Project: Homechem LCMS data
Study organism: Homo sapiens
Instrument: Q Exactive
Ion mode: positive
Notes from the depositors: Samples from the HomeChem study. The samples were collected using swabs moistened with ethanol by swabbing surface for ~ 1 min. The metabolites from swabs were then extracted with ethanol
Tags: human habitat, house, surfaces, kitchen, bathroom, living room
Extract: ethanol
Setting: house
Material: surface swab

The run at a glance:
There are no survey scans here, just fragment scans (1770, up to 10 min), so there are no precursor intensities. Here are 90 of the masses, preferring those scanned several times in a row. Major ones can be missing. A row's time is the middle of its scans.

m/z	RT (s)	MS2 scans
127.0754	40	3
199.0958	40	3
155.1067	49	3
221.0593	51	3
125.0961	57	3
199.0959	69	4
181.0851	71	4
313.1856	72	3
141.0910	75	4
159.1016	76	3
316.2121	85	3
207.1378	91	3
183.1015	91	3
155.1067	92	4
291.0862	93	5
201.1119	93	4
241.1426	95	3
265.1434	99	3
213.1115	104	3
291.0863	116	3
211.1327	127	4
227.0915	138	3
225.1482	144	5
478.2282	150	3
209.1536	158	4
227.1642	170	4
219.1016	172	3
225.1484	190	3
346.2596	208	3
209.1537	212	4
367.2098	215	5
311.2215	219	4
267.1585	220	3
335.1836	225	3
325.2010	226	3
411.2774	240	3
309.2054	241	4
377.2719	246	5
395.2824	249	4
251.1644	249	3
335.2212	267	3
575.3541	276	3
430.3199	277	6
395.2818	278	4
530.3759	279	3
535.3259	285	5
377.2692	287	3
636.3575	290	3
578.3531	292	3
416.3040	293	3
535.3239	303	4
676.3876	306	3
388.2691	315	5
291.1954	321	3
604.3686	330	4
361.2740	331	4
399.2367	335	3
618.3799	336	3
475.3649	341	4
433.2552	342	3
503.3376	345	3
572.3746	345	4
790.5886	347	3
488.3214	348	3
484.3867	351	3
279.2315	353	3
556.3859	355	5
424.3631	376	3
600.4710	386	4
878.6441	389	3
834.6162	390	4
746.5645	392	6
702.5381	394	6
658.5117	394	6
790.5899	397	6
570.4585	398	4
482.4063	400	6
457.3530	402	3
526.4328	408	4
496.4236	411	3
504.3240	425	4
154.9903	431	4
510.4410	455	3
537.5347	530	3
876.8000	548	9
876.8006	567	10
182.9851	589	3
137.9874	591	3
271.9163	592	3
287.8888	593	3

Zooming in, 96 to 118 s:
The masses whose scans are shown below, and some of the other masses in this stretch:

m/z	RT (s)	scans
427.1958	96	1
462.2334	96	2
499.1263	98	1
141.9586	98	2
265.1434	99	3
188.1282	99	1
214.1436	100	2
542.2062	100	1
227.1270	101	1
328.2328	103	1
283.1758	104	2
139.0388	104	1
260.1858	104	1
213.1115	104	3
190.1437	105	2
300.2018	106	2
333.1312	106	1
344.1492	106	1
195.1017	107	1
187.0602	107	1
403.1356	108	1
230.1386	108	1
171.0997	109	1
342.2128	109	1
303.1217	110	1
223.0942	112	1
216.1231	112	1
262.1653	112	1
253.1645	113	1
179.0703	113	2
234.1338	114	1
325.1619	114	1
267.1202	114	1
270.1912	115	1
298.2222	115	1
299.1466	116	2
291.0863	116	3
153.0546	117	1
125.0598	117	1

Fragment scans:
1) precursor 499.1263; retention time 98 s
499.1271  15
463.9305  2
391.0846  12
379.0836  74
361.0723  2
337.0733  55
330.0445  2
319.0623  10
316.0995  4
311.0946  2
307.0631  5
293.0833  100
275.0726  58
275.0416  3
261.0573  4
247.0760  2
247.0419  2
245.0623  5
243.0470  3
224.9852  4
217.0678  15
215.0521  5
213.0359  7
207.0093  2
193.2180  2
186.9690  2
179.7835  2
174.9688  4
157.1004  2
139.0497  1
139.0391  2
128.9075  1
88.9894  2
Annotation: Losses from the precursor: C6H10O5 to 337.0733.

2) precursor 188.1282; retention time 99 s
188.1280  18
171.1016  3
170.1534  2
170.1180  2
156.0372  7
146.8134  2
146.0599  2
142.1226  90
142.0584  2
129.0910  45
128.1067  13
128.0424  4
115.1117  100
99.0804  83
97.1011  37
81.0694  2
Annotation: [M+H]+ of C9H17NO3; best candidate, uncertain: 2-amino-4-oxononanoic acid, CCCCCC(=O)CC(N)C(=O)O. Estimated probability 0.52. Class: Carboxylic acids and derivatives.
Ranked candidates for C9H17NO3 [M+H]+:
- 2-amino-4-oxononanoic acid, CCCCCC(=O)CC(N)C(=O)O (0.52)
- other (0.48)
Fragment ions:
- 97.1011 = C7H13+ (loss of C2H5NO3)
- 99.0804 = C6H11O+ (loss of C3H7NO2)
- 115.1117 = C7H15O+ (loss of C2H3NO2)
- 128.1067 = C7H14NO+ (loss of C2H4O2)
- 129.0910 = C7H13O2+ (loss of C2H5NO)
- 142.1226 = C8H16NO+ (loss of CH2O2)
- 188.1280 = C9H18NO3+ precursor

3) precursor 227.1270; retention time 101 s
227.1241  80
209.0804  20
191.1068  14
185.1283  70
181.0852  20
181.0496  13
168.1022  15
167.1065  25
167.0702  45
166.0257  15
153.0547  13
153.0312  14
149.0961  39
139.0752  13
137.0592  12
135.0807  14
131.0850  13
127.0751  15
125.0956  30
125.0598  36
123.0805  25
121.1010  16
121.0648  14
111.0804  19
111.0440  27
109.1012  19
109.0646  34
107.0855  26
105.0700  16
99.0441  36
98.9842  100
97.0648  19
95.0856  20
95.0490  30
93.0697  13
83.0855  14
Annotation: Losses from the precursor: 2 H2O to 191.1068, C2H6O to 181.0852, C2H4O2 to 167.1065, C5H8O4 to 95.0856. Fragments with one fitting formula: 168.1022 C9H14NO2+, 153.0547 C8H9O3+, 149.0961 C10H13O+, 135.0807 C9H11O+, 127.0751 C7H11O2+, 125.0598 C7H9O2+, 123.0805 C8H11O+, 121.1010 C9H13+, 121.0648 C8H9O+, 111.0804 C7H11O+, 111.0440 C6H7O2+, 109.1012 C8H13+, 109.0646 C7H9O+, 107.0855 C8H11+, 105.0700 C8H9+, 99.0441 C5H7O2+, 97.0648 C6H9O+, 95.0856 C7H11+, 95.0490 C6H7O+, 93.0697 C7H9+, 83.0855 C6H11+.

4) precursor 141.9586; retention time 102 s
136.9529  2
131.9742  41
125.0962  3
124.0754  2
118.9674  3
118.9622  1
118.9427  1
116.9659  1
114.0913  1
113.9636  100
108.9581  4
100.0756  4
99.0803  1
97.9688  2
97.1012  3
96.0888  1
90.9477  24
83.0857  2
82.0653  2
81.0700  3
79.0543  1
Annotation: Likely inorganic or metal-containing ion. Estimated probability 0.80.

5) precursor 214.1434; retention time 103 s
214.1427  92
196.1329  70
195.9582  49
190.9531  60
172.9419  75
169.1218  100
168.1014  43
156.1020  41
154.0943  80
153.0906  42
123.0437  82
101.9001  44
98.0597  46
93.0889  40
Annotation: Tentative composition C11H20NO3+.

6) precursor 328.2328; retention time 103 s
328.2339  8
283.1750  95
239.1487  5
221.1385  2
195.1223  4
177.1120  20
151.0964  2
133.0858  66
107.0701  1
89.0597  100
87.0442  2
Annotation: [M+NH4]+ of C14H30O7; best candidate, uncertain: CCOCCOCCOCCOCCOCCOCCO. Estimated probability 0.63. Class: Organooxygen compounds.
Ranked candidates for C14H30O7 [M+NH4]+:
- CCOCCOCCOCCOCCOCCOCCO (0.63)
- other (0.37)
Fragment ions:
- 89.0597 = C4H9O2+
- 133.0858 = C6H13O3+
- 177.1120 = C8H17O4+
- 239.1487 = C10H23O6+ (loss of C4H11NO)
- 283.1750 = C12H27O7+ (loss of C2H7N)
- 328.2339 = C14H34NO7+ precursor

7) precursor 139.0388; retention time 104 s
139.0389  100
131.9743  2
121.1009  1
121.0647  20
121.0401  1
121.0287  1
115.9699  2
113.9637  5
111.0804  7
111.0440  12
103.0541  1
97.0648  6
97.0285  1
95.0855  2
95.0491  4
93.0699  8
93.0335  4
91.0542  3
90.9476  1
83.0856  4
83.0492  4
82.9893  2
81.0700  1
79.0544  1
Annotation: The ion is C7H7O3+.

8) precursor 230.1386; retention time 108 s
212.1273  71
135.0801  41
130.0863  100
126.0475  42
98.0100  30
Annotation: Ion C11H20NO4+, likely [M+H]+ of C11H19NO4; structure open. Estimated probability 0.83.
Ranked candidates for C11H19NO4 [M+H]+:
- CC(C)C1COC(=O)N1C(=O)C(C)C(C)O (0.08)
- 1-O-tert-butyl 2-O-methyl pyrrolidine-1,2-dicarboxylate, COC(=O)C1CCCN1C(=O)OC(C)(C)C (0.05)
- other (0.87)
Fragment ions:
- 130.0863 = C6H12NO2+
- 135.0801 = C9H11O+
- 212.1273 = C11H18NO3+ (loss of H2O)

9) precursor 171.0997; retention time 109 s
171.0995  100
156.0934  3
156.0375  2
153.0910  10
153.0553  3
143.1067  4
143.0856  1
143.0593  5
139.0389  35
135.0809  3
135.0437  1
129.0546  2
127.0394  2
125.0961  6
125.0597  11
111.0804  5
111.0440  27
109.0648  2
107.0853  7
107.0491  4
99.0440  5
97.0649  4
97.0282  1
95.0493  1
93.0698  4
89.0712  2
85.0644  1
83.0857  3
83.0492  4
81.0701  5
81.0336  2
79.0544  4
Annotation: Fragments with one fitting formula: 143.1067 C8H15O2+, 129.0546 C6H9O3+, 125.0961 C8H13O+, 125.0597 C7H9O2+, 111.0804 C7H11O+, 111.0440 C6H7O2+, 109.0648 C7H9O+, 107.0853 C8H11+, 99.0440 C5H7O2+, 97.0649 C6H9O+, 93.0698 C7H9+, 83.0857 C6H11+, 83.0492 C5H7O+, 81.0336 C5H5O+, 79.0544 C6H7+.

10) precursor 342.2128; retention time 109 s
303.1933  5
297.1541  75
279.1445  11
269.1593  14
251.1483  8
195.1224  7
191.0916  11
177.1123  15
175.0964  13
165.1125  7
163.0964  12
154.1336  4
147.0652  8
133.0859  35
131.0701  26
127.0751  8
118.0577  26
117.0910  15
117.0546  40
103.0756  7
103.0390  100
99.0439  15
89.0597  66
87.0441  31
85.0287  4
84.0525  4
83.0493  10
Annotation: Tentatively CCOC(=O)COCCOCCOCCOCCOCCO or a related isomer (C14H28O8, [M+NH4]+). Estimated probability 0.51.
Ranked candidates for C14H28O8 [M+NH4]+:
- CCOC(=O)COCCOCCOCCOCCOCCO (0.42)
- other (0.58)
Fragment ions:
- 83.0493 = C5H7O+
- 85.0287 = C4H5O2+
- 87.0441 = C4H7O2+
- 89.0597 = C4H9O2+
- 99.0439 = C5H7O2+
- 103.0390 = C4H7O3+
- 103.0756 = C5H11O2+
- 117.0546 = C5H9O3+
- 117.0910 = C6H13O2+
- 127.0751 = C7H11O2+
- 131.0701 = C6H11O3+
- 133.0859 = C6H13O3+
- 147.0652 = C6H11O4+
- 163.0964 = C7H15O4+
- 165.1125 = C7H17O4+
- 175.0964 = C8H15O4+
- 177.1123 = C8H17O4+
- 195.1224 = C8H19O5+
- 251.1483 = C11H23O6+ (loss of C3H9NO2)
- 269.1593 = C11H25O7+ (loss of C3H7NO)
- 279.1445 = C12H23O7+
- 297.1541 = C12H25O8+ (loss of C2H7N)

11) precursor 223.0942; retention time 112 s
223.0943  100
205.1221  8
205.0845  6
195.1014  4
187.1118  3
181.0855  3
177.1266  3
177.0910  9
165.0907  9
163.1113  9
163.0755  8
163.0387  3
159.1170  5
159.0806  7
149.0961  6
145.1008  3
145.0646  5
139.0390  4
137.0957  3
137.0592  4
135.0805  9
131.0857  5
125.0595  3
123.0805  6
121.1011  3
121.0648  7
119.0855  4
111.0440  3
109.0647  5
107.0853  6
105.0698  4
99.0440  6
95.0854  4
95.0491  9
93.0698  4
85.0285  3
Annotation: Tentative composition C10H16NaO4+. Estimated probability 0.68.
Fragment ions:
- 85.0285 = C4H5O2+
- 93.0698 = C7H9+
- 95.0491 = C6H7O+
- 95.0854 = C7H11+
- 99.0440 = C5H7O2+
- 105.0698 = C8H9+
- 107.0853 = C8H11+
- 109.0647 = C7H9O+
- 111.0440 = C6H7O2+
- 119.0855 = C9H11+
- 121.0648 = C8H9O+
- 121.1011 = C9H13+
- 123.0805 = C8H11O+
- 125.0595 = C7H9O2+ (loss of C3H7NaO2)
- 131.0857 = C10H11+
- 135.0805 = C9H11O+
- 137.0592 = C8H9O2+
- 137.0957 = C9H13O+ (loss of CH3NaO3)
- 139.0390 = C7H7O3+
- 145.0646 = C10H9O+
- 149.0961 = C10H13O+
- 163.0755 = C10H11O2+
- 165.0907 = C10H13O2+
- 181.0855 = C10H13O3+
- 223.0943 = C10H16NaO4+ precursor

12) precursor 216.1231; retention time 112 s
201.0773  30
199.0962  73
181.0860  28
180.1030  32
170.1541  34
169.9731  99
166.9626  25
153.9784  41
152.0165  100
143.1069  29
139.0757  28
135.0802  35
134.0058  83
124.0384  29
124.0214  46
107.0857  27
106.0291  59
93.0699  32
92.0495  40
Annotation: Losses from the precursor: NH3 to 199.0962, H2O + NH3 to 181.0860, 2 H2O to 180.1030. Fragments with one fitting formula: 143.1069 C8H15O2+, 139.0757 C8H11O2+, 107.0857 C8H11+, 93.0699 C7H9+.

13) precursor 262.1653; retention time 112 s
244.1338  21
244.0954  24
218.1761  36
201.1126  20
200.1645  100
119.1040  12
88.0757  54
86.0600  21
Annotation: The ion is C12H24NO5+. This scan alone may not settle the call. Estimated probability 0.95.
Fragment ions:
- 86.0600 = C4H8NO+
- 88.0757 = C4H10NO+
- 200.1645 = C11H22NO2+ (loss of CH2O3)
- 201.1126 = C10H17O4+ (loss of C2H7NO)

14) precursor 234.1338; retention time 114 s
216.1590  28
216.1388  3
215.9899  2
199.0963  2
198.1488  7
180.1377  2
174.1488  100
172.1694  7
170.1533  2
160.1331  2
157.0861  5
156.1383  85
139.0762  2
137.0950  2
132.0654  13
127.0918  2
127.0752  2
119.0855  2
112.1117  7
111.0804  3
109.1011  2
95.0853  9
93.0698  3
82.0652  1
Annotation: Tentative composition C10H20NO5+. Another ion of the same compound would help confirm this. Estimated probability 0.86.
Fragment ions:
- 95.0853 = C7H11+
- 112.1117 = C7H14N+
- 132.0654 = C5H10NO3+
- 156.1383 = C9H18NO+ (loss of CH2O4)
- 157.0861 = C8H13O3+ (loss of C2H7NO2)

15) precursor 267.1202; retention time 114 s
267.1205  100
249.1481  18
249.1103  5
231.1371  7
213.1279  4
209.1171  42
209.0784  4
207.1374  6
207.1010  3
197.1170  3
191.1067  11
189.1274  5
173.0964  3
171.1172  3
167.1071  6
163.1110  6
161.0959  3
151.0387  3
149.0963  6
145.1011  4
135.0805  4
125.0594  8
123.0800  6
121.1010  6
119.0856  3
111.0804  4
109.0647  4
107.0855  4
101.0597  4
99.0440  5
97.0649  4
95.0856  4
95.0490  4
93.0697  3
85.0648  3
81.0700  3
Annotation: Ion C12H20NaO5+, likely [M+Na]+ of C12H20O5; structure open. Estimated probability 0.86.
Fragment ions:
- 81.0700 = C6H9+
- 85.0648 = C5H9O+
- 93.0697 = C7H9+
- 95.0490 = C6H7O+
- 95.0856 = C7H11+
- 97.0649 = C6H9O+
- 99.0440 = C5H7O2+
- 101.0597 = C5H9O2+
- 107.0855 = C8H11+
- 109.0647 = C7H9O+
- 111.0804 = C7H11O+
- 119.0856 = C9H11+
- 121.1010 = C9H13+
- 123.0800 = C8H11O+
- 125.0594 = C7H9O2+
- 135.0805 = C9H11O+
- 145.1011 = C11H13+
- 149.0963 = C10H13O+
- 161.0959 = C11H13O+
- 163.1110 = C11H15O+
- 167.1071 = C10H15O2+
- 173.0964 = C12H13O+
- 191.1067 = C12H15O2+
- 197.1170 = C11H17O3+ (loss of CH3NaO2)
- 207.1010 = C12H15O3+
- 209.0784 = C9H14NaO4+ (loss of C3H6O)
- 209.1171 = C12H17O3+
- 249.1103 = C12H18NaO4+ (loss of H2O)
- 267.1205 = C12H20NaO5+ precursor

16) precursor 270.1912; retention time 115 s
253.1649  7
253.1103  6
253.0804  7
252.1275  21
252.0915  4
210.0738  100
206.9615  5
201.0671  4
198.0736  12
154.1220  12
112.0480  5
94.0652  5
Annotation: Tentative composition C11H28NO6+. Another ion of the same compound would help confirm this.

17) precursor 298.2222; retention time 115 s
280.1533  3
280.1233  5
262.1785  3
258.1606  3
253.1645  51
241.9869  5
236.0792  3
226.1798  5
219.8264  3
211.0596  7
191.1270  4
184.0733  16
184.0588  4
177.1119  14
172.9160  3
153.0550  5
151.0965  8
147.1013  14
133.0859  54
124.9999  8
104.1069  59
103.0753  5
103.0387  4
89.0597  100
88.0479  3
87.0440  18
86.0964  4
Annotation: The ion is C13H32NO6+. Estimated probability 0.94.
Fragment ions:
- 87.0440 = C4H7O2+
- 89.0597 = C4H9O2+
- 103.0387 = C4H7O3+
- 103.0753 = C5H11O2+
- 133.0859 = C6H13O3+
- 147.1013 = C7H15O3+
- 151.0965 = C6H15O4+
- 226.1798 = C13H24NO2+
- 253.1645 = C11H25O6+ (loss of C2H7N)

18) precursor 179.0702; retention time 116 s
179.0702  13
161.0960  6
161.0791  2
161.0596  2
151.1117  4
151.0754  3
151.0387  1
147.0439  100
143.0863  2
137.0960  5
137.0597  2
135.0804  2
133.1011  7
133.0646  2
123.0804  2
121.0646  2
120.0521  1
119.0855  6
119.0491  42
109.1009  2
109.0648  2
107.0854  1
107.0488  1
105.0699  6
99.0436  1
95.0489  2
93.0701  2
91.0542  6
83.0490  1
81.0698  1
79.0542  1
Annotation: Tentatively Methyl 4-hydroxycinnamate, COC(=O)C=Cc1ccc(O)cc1 or a related isomer (C10H10O3, [M+H]+). Estimated probability 0.54.
Ranked candidates for C10H10O3 [M+H]+:
- Methyl 4-hydroxycinnamate, COC(=O)C=Cc1ccc(O)cc1 (0.34)
- Coniferyl aldehyde, COc1cc(C=CC=O)ccc1O (0.07)
- other (0.59)
Fragment ions:
- 91.0542 = C7H7+ (loss of C3H4O3)
- 105.0699 = C8H9+ (loss of C2H2O3)
- 119.0491 = C8H7O+ (loss of C2H4O2)
- 147.0439 = C9H7O2+ (loss of CH4O)
- 179.0702 = C10H11O3+ precursor

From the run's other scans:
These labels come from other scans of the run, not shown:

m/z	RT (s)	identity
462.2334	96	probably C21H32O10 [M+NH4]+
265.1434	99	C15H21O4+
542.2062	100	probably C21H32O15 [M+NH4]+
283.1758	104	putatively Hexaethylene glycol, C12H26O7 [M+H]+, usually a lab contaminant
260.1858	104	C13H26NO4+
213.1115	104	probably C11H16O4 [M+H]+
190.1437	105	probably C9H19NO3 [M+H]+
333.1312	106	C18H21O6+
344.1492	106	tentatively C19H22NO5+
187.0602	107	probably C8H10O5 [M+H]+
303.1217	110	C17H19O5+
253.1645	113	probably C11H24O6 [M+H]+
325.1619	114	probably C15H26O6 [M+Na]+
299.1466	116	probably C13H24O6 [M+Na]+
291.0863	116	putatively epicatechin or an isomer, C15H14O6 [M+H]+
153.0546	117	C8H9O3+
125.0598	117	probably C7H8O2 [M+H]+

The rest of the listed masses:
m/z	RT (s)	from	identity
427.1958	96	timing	probably [M+H-H2O]+ of the molecule that gives 462.2334 (C21H32O10)
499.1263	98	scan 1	unknown
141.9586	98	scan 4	probably an inorganic or metal-containing ion
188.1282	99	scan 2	tentatively 2-amino-4-oxononanoic acid, C9H17NO3 [M+H]+
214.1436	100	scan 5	tentatively C11H20NO3+
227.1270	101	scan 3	unknown
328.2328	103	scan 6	tentatively CCOCCOCCOCCOCCOCCOCCO, C14H30O7 [M+NH4]+, usually a lab contaminant
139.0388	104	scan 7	probably C7H7O3+
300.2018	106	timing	probably [M+NH4]+ of the molecule that gives 283.1758 (putatively Hexaethylene glycol), usually a lab contaminant
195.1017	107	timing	probably [M+H-H2O]+ of the molecule that gives 213.1115 (C11H16O4)
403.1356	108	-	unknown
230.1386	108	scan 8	probably C11H19NO4 [M+H]+
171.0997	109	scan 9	unknown
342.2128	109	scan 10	tentatively CCOC(=O)COCCOCCOCCOCCOCCO or an isomer, C14H28O8 [M+NH4]+, usually a lab contaminant
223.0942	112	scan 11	tentatively C10H16NaO4+
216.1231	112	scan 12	unknown
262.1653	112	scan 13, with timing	probably [M+NH4]+ of the molecule that gives 267.1202 (C12H20O5)
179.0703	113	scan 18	tentatively Methyl 4-hydroxycinnamate or an isomer, C10H10O3 [M+H]+
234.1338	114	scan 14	tentatively C10H20NO5+
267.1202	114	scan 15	probably C12H20O5 [M+Na]+
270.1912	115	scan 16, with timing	probably [M+NH4]+ of the molecule that gives 253.1645 (C11H24O6)
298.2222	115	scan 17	C13H32NO6+

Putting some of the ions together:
- At 96 s, 2 masses probably come from one molecule, C21H32O10: 462.2334 [M+NH4]+ and 427.1958 [M+H-H2O]+.
- At 104 s, 2 masses probably come from one molecule, putatively Hexaethylene glycol (C12H26O7), usually a lab contaminant: 283.1758 [M+H]+ and 300.2018 [M+NH4]+.
- At 104 s, 2 masses probably come from one molecule, C11H16O4: 213.1115 [M+H]+ and 195.1017 [M+H-H2O]+.
- At 113 s, 2 masses probably come from one molecule, C11H24O6: 253.1645 [M+H]+ and 270.1912 [M+NH4]+.
- At 114 s, 2 masses probably come from one molecule, C12H20O5: 267.1202 [M+Na]+ and 262.1653 [M+NH4]+.